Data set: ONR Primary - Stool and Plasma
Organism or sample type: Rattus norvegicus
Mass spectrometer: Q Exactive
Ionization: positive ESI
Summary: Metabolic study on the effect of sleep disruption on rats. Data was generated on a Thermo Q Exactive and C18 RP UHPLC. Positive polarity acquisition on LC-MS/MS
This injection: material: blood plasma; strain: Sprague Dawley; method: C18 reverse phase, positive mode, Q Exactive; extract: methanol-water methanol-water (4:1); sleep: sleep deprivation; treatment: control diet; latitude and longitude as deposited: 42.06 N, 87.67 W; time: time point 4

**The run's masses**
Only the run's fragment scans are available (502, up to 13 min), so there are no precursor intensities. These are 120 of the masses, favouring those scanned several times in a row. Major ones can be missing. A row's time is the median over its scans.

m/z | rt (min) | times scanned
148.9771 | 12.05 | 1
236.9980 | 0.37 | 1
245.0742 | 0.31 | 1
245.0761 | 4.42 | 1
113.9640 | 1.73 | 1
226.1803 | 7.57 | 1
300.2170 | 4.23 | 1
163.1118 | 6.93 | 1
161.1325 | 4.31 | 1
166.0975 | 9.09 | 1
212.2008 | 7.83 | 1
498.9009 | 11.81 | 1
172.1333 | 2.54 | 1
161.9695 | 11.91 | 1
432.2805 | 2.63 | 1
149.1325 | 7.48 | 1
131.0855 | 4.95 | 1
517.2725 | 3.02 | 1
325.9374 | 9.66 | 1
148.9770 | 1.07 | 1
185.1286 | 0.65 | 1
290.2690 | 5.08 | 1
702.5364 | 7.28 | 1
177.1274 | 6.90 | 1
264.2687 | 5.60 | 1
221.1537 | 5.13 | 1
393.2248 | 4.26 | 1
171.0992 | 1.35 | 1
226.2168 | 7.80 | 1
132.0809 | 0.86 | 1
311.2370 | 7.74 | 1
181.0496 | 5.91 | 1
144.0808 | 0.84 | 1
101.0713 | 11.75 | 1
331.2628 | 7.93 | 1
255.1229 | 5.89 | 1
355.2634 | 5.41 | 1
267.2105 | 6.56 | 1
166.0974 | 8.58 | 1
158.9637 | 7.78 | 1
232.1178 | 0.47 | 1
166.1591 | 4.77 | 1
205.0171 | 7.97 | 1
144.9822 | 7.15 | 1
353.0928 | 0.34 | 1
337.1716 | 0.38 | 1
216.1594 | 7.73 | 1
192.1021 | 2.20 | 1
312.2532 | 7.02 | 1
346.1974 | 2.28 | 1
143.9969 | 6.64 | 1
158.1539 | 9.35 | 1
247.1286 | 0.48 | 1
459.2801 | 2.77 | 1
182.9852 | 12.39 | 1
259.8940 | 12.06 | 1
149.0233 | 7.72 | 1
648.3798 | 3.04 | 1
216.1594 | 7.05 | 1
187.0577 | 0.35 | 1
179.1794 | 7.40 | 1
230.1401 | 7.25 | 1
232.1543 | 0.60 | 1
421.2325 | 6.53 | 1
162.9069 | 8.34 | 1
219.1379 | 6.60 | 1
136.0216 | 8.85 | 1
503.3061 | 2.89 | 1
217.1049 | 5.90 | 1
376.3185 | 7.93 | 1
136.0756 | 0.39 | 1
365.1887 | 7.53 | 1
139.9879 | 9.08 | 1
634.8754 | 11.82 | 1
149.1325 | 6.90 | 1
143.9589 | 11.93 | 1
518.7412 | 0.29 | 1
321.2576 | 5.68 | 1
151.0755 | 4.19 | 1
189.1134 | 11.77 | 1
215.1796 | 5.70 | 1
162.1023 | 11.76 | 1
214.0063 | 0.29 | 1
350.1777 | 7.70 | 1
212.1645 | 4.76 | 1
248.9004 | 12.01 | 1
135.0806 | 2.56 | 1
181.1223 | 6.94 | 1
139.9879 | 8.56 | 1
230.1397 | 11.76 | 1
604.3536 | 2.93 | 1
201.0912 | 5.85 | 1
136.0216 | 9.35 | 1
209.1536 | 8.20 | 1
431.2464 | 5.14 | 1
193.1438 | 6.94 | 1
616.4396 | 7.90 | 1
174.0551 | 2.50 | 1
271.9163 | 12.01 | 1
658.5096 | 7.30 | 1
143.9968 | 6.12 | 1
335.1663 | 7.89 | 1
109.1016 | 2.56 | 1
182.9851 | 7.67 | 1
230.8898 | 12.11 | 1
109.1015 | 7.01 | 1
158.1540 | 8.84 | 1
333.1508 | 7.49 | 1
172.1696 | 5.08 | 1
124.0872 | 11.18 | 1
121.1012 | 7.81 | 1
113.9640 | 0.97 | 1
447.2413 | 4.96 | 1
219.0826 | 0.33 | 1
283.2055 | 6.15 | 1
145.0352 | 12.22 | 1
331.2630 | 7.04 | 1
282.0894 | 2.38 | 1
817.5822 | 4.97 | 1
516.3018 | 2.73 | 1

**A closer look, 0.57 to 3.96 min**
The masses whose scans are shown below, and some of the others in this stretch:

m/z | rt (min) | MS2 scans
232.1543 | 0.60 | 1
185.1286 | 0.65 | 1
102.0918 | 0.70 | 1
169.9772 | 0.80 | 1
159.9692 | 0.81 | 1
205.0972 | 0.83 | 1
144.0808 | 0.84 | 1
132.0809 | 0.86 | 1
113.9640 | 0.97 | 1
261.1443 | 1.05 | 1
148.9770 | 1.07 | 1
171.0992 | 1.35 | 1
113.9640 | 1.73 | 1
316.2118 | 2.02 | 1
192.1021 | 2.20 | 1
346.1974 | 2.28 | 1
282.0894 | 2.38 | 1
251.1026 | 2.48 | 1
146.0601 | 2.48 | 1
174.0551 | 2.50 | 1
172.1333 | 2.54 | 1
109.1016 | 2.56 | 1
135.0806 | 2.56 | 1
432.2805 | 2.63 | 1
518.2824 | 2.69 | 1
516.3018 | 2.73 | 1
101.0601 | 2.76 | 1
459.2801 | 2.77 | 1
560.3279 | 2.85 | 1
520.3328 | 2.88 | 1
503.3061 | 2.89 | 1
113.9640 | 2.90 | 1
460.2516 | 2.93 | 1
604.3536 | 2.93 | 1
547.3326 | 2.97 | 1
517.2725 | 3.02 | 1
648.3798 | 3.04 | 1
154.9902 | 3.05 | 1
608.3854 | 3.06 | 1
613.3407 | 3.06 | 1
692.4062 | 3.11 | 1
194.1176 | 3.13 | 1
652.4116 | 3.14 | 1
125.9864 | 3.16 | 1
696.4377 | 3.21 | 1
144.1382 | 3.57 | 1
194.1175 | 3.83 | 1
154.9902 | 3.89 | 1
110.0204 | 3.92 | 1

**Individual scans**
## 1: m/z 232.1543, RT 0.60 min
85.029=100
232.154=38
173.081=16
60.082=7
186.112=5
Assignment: C11H21NO4, seen as [M+H]+: CAR 4:0.
Peak formulas, by exact mass:
- 232.154 = C11H22NO4+ precursor
- 173.081 = C8H13O4+
- 85.029 = C4H5O2+
- 60.082 = C3H10N+

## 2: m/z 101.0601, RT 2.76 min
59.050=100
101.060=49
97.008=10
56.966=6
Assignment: Likely formula C5H8O2 ([M+H]+, ion C5H9O2+).
Candidates, with the chance of each:
- Acetylacetone, CC(=O)CC(C)=O as [M+H]+: 37%
- 3-hydroxyisovaleric acid, CC(C)(O)CC(=O)O as [M+H-H2O]+: 4%
- Isopropenyl acetate, C=C(C)OC(C)=O as [M+H]+: 4%
- none of these: 55%
Peak formulas, by exact mass:
- 101.060 = C5H9O2+ precursor
- 59.050 = C3H7O+

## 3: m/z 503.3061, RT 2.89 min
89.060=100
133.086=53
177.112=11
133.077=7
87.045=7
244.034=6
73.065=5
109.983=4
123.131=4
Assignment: Likely undecaethylene glycol, OCCOCCOCCOCCOCCOCCOCCOCCOCCOCCOCCO (C22H46O12, [M+H]+).
Candidates for C22H46O12 [M+H]+, with the chance of each:
- undecaethylene glycol, OCCOCCOCCOCCOCCOCCOCCOCCOCCOCCOCCO: 85%
- none of these: 15%
Peak formulas, by exact mass:
- 177.112 = C8H17O4+ (*CCOCCOCCOCCO)
- 133.086 = C6H13O3+ (*CCOCCOCCO)
- 89.060 = C4H9O2+ (*CCOCCO)
- 87.045 = C4H7O2+
- 73.065 = C4H9O+

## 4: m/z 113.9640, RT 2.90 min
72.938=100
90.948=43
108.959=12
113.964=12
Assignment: Likely iron adduct ion: FeC2H4NO+.

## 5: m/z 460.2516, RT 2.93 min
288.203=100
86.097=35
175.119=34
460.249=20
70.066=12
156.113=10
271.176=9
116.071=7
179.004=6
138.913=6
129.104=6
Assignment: Likely formula C18H33N7O7 ([M+H]+, ion C18H34N7O7+).
Peak formulas, by exact mass:
- 460.249 = C18H34N7O7+ precursor
- 288.203 = C12H26N5O3+
- 175.119 = C6H15N4O2+
- 156.113 = C7H14N3O+
- 116.071 = C5H10NO2+
- 86.097 = C5H12N+
- 70.066 = C4H8N+

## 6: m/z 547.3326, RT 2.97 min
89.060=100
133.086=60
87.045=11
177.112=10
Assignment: Likely dodecaethylene glycol, OCCOCCOCCOCCOCCOCCOCCOCCOCCOCCOCCOCCO (C24H50O13, [M+H]+).
Candidates for C24H50O13 [M+H]+, with the chance of each:
- dodecaethylene glycol, OCCOCCOCCOCCOCCOCCOCCOCCOCCOCCOCCOCCO: 84%
- none of these: 16%
Peak formulas, by exact mass:
- 177.112 = C8H17O4+ (*CCOCCOCCOCCO)
- 133.086 = C6H13O3+ (*CCOCCOCCO)
- 89.060 = C4H9O2+ (*CCOCCO)
- 87.045 = C4H7O2+

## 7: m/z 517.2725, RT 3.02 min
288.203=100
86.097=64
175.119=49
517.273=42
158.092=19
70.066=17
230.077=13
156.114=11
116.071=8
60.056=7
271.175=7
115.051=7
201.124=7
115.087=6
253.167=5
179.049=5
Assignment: Likely formula C20H36N8O8 ([M+H]+, ion C20H37N8O8+).
Peak formulas, by exact mass:
- 517.273 = C20H37N8O8+ precursor
- 288.203 = C12H26N5O3+
- 253.167 = C12H21N4O2+
- 230.077 = C8H12N3O5+
- 201.124 = C9H17N2O3+
- 179.049 = C13H7O+
- 175.119 = C6H15N4O2+
- 158.092 = C6H12N3O2+
- 156.114 = C7H14N3O+
- 116.071 = C5H10NO2+
- 115.087 = C5H11N2O+
- 115.051 = C4H7N2O2+
- 86.097 = C5H12N+
- 70.066 = C4H8N+

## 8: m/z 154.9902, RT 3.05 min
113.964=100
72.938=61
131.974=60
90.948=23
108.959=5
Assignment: Reads as inorganic or metal-containing ion.

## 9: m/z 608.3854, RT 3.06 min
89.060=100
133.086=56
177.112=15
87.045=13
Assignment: Tentative: HO-PEG13-OH (C26H54O14, [M+NH4]+), O(CCO)CCOCCOCCOCCOCCOCCOCCOCCOCCOCCOCCOCCO, or a close isomer.
Peak formulas, by exact mass:
- 177.112 = C8H17O4+
- 133.086 = C6H13O3+
- 89.060 = C4H9O2+
- 87.045 = C4H7O2+

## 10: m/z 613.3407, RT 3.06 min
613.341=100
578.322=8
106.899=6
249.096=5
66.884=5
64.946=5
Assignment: Appears at about the same time as scan 9, and the two masses fit one molecule, C26H54O14, as [M+NH4]+ there and [M+Na]+ here. The ion is then C26H54NaO14+.

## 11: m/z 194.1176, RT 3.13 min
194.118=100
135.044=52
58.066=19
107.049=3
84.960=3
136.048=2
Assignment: [M]+ of C11H16NO2; best candidate, uncertain: (4-carboxyphenyl)methyl-trimethylazanium, C[N+](C)(C)Cc1ccc(C(=O)O)cc1.
Candidates for C11H16NO2 [M]+, with the chance of each:
- (4-carboxyphenyl)methyl-trimethylazanium, C[N+](C)(C)Cc1ccc(C(=O)O)cc1: 58%
- (3-carboxyphenyl)methyl-trimethylazanium, C[N+](C)(C)Cc1cccc(C(=O)O)c1: 6%
- none of these: 36%
Peak formulas, by exact mass:
- 194.118 = C11H16NO2+ precursor
- 135.044 = C8H7O2+
- 107.049 = C7H7O+
- 58.066 = C3H8N+

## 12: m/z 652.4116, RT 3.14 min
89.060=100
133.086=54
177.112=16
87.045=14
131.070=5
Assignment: Likely HO-PEG14-OH, OCCOCCOCCOCCOCCOCCOCCOCCOCCOCCOCCOCCOCCOCCO (C28H58O15, [M+NH4]+).
Candidates for C28H58O15 [M+NH4]+, with the chance of each:
- HO-PEG14-OH, OCCOCCOCCOCCOCCOCCOCCOCCOCCOCCOCCOCCOCCOCCO: 86%
- none of these: 14%
Peak formulas, by exact mass:
- 177.112 = C8H17O4+ (*CCOCCOCCOCCO)
- 133.086 = C6H13O3+ (*CCOCCOCCO)
- 131.070 = C6H11O3+
- 89.060 = C4H9O2+ (*CCOCCO)
- 87.045 = C4H7O2+

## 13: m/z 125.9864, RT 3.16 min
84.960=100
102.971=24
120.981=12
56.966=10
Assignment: Likely calcium adduct ion: CaC3H4NO2+.

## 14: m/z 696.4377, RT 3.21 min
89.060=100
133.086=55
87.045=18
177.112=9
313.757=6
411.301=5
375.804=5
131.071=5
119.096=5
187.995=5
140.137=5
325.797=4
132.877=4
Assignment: Likely HO-PEG15-OH, OCCOCCOCCOCCOCCOCCOCCOCCOCCOCCOCCOCCOCCOCCOCCO (C30H62O16, [M+NH4]+).
Candidates for C30H62O16 [M+NH4]+, with the chance of each:
- HO-PEG15-OH, OCCOCCOCCOCCOCCOCCOCCOCCOCCOCCOCCOCCOCCOCCOCCO: 87%
- none of these: 13%
Peak formulas, by exact mass:
- 177.112 = C8H17O4+ (*CCOCCOCCOCCO)
- 133.086 = C6H13O3+ (*CCOCCOCCO)
- 131.071 = C6H11O3+
- 89.060 = C4H9O2+ (*CCOCCO)
- 87.045 = C4H7O2+

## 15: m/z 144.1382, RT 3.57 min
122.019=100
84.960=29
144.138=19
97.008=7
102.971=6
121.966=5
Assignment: Ion formula C8H18NO+; adduct and structure open. Some main peaks are unassigned, so the spectrum may be mixed.

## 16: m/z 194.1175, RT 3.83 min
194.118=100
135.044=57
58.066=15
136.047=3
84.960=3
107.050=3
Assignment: [M]+ of C11H16NO2; best candidate, uncertain: (4-carboxyphenyl)methyl-trimethylazanium, C[N+](C)(C)Cc1ccc(C(=O)O)cc1.
Candidates for C11H16NO2 [M]+, with the chance of each:
- (4-carboxyphenyl)methyl-trimethylazanium, C[N+](C)(C)Cc1ccc(C(=O)O)cc1: 57%
- (3-carboxyphenyl)methyl-trimethylazanium, C[N+](C)(C)Cc1cccc(C(=O)O)c1: 6%
- none of these: 37%
Peak formulas, by exact mass:
- 194.118 = C11H16NO2+ precursor
- 135.044 = C8H7O2+
- 107.050 = C7H7O+
- 58.066 = C3H8N+

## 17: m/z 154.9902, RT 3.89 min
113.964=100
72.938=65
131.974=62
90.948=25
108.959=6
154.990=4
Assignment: Reads as inorganic or metal-containing ion.

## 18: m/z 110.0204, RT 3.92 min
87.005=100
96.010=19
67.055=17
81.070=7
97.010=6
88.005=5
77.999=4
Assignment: Reads as inorganic or metal-containing ion. A better scan would help confirm this.

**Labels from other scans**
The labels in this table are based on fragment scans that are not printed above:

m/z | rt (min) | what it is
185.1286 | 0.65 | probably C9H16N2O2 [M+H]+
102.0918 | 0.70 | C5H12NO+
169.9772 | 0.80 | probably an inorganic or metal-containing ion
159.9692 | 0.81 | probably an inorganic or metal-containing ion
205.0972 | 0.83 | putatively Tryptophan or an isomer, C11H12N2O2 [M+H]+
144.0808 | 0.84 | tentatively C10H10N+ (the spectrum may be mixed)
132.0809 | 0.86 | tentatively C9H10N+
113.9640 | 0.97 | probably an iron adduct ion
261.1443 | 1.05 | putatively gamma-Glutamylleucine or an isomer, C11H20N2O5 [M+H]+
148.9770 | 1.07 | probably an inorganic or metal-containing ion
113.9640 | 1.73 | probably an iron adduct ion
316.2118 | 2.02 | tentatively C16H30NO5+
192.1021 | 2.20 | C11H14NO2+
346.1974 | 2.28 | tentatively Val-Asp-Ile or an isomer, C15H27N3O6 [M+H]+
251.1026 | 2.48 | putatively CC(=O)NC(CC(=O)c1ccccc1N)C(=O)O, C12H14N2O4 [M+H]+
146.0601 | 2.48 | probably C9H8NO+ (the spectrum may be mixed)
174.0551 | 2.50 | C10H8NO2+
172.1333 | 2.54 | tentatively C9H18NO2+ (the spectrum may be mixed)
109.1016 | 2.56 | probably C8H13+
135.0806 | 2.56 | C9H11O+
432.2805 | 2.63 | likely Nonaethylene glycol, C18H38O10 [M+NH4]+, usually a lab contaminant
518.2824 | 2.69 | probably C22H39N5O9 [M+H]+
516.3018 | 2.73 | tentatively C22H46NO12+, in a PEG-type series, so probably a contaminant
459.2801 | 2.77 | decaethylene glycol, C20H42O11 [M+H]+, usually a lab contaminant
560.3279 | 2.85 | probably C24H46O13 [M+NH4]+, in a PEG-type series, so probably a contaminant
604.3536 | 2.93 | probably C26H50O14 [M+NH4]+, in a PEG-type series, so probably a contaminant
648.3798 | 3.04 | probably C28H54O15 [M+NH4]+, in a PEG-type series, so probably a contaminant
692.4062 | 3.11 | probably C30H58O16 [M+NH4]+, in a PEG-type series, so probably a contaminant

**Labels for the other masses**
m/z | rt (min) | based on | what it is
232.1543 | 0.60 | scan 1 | putatively CAR 4:0, C11H21NO4 [M+H]+
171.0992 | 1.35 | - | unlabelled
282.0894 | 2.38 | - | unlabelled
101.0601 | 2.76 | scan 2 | probably C5H8O2 [M+H]+
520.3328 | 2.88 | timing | probably [M+NH4]+ of the molecule that gives 503.3061 (likely undecaethylene glycol), usually a lab contaminant
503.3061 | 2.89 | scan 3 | likely undecaethylene glycol, C22H46O12 [M+H]+, usually a lab contaminant
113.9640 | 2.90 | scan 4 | probably an iron adduct ion
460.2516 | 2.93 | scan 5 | probably C18H33N7O7 [M+H]+
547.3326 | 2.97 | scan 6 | likely dodecaethylene glycol, C24H50O13 [M+H]+, usually a lab contaminant
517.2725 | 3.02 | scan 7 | probably C20H36N8O8 [M+H]+
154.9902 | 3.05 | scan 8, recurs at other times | probably an inorganic or metal-containing ion (perhaps background, or a peak's tail)
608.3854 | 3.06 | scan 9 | tentatively HO-PEG13-OH or an isomer, C26H54O14 [M+NH4]+, usually a lab contaminant
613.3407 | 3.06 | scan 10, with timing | probably [M+Na]+ of the molecule that gives 608.3854 (tentatively HO-PEG13-OH or an isomer), usually a lab contaminant
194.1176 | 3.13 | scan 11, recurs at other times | tentatively (4-carboxyphenyl)methyl-trimethylazanium, C11H16NO2 [M]+, usually a lab contaminant (perhaps background, or a peak's tail)
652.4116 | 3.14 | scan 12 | likely HO-PEG14-OH, C28H58O15 [M+NH4]+, usually a lab contaminant
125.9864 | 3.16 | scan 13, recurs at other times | probably a calcium adduct ion (perhaps background, or a peak's tail)
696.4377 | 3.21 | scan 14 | likely HO-PEG15-OH, C30H62O16 [M+NH4]+, usually a lab contaminant
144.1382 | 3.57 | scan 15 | probably C8H18NO+ (the spectrum may be mixed)
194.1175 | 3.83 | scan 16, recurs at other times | tentatively (4-carboxyphenyl)methyl-trimethylazanium, C11H16NO2 [M]+, usually a lab contaminant (perhaps background, or a peak's tail)
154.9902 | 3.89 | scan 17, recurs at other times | probably an inorganic or metal-containing ion (perhaps background, or a peak's tail)
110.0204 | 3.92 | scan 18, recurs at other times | probably an inorganic or metal-containing ion (perhaps background, or a peak's tail)

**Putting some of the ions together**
- At 2.89 min, 2 masses probably come from one molecule, likely undecaethylene glycol (C22H46O12), usually a lab contaminant: 503.3061 [M+H]+ and 520.3328 [M+NH4]+.
- At 3.06 min, 2 masses probably come from one molecule, tentatively HO-PEG13-OH or an isomer (C26H54O14), usually a lab contaminant: 608.3854 [M+NH4]+ and 613.3407 [M+Na]+.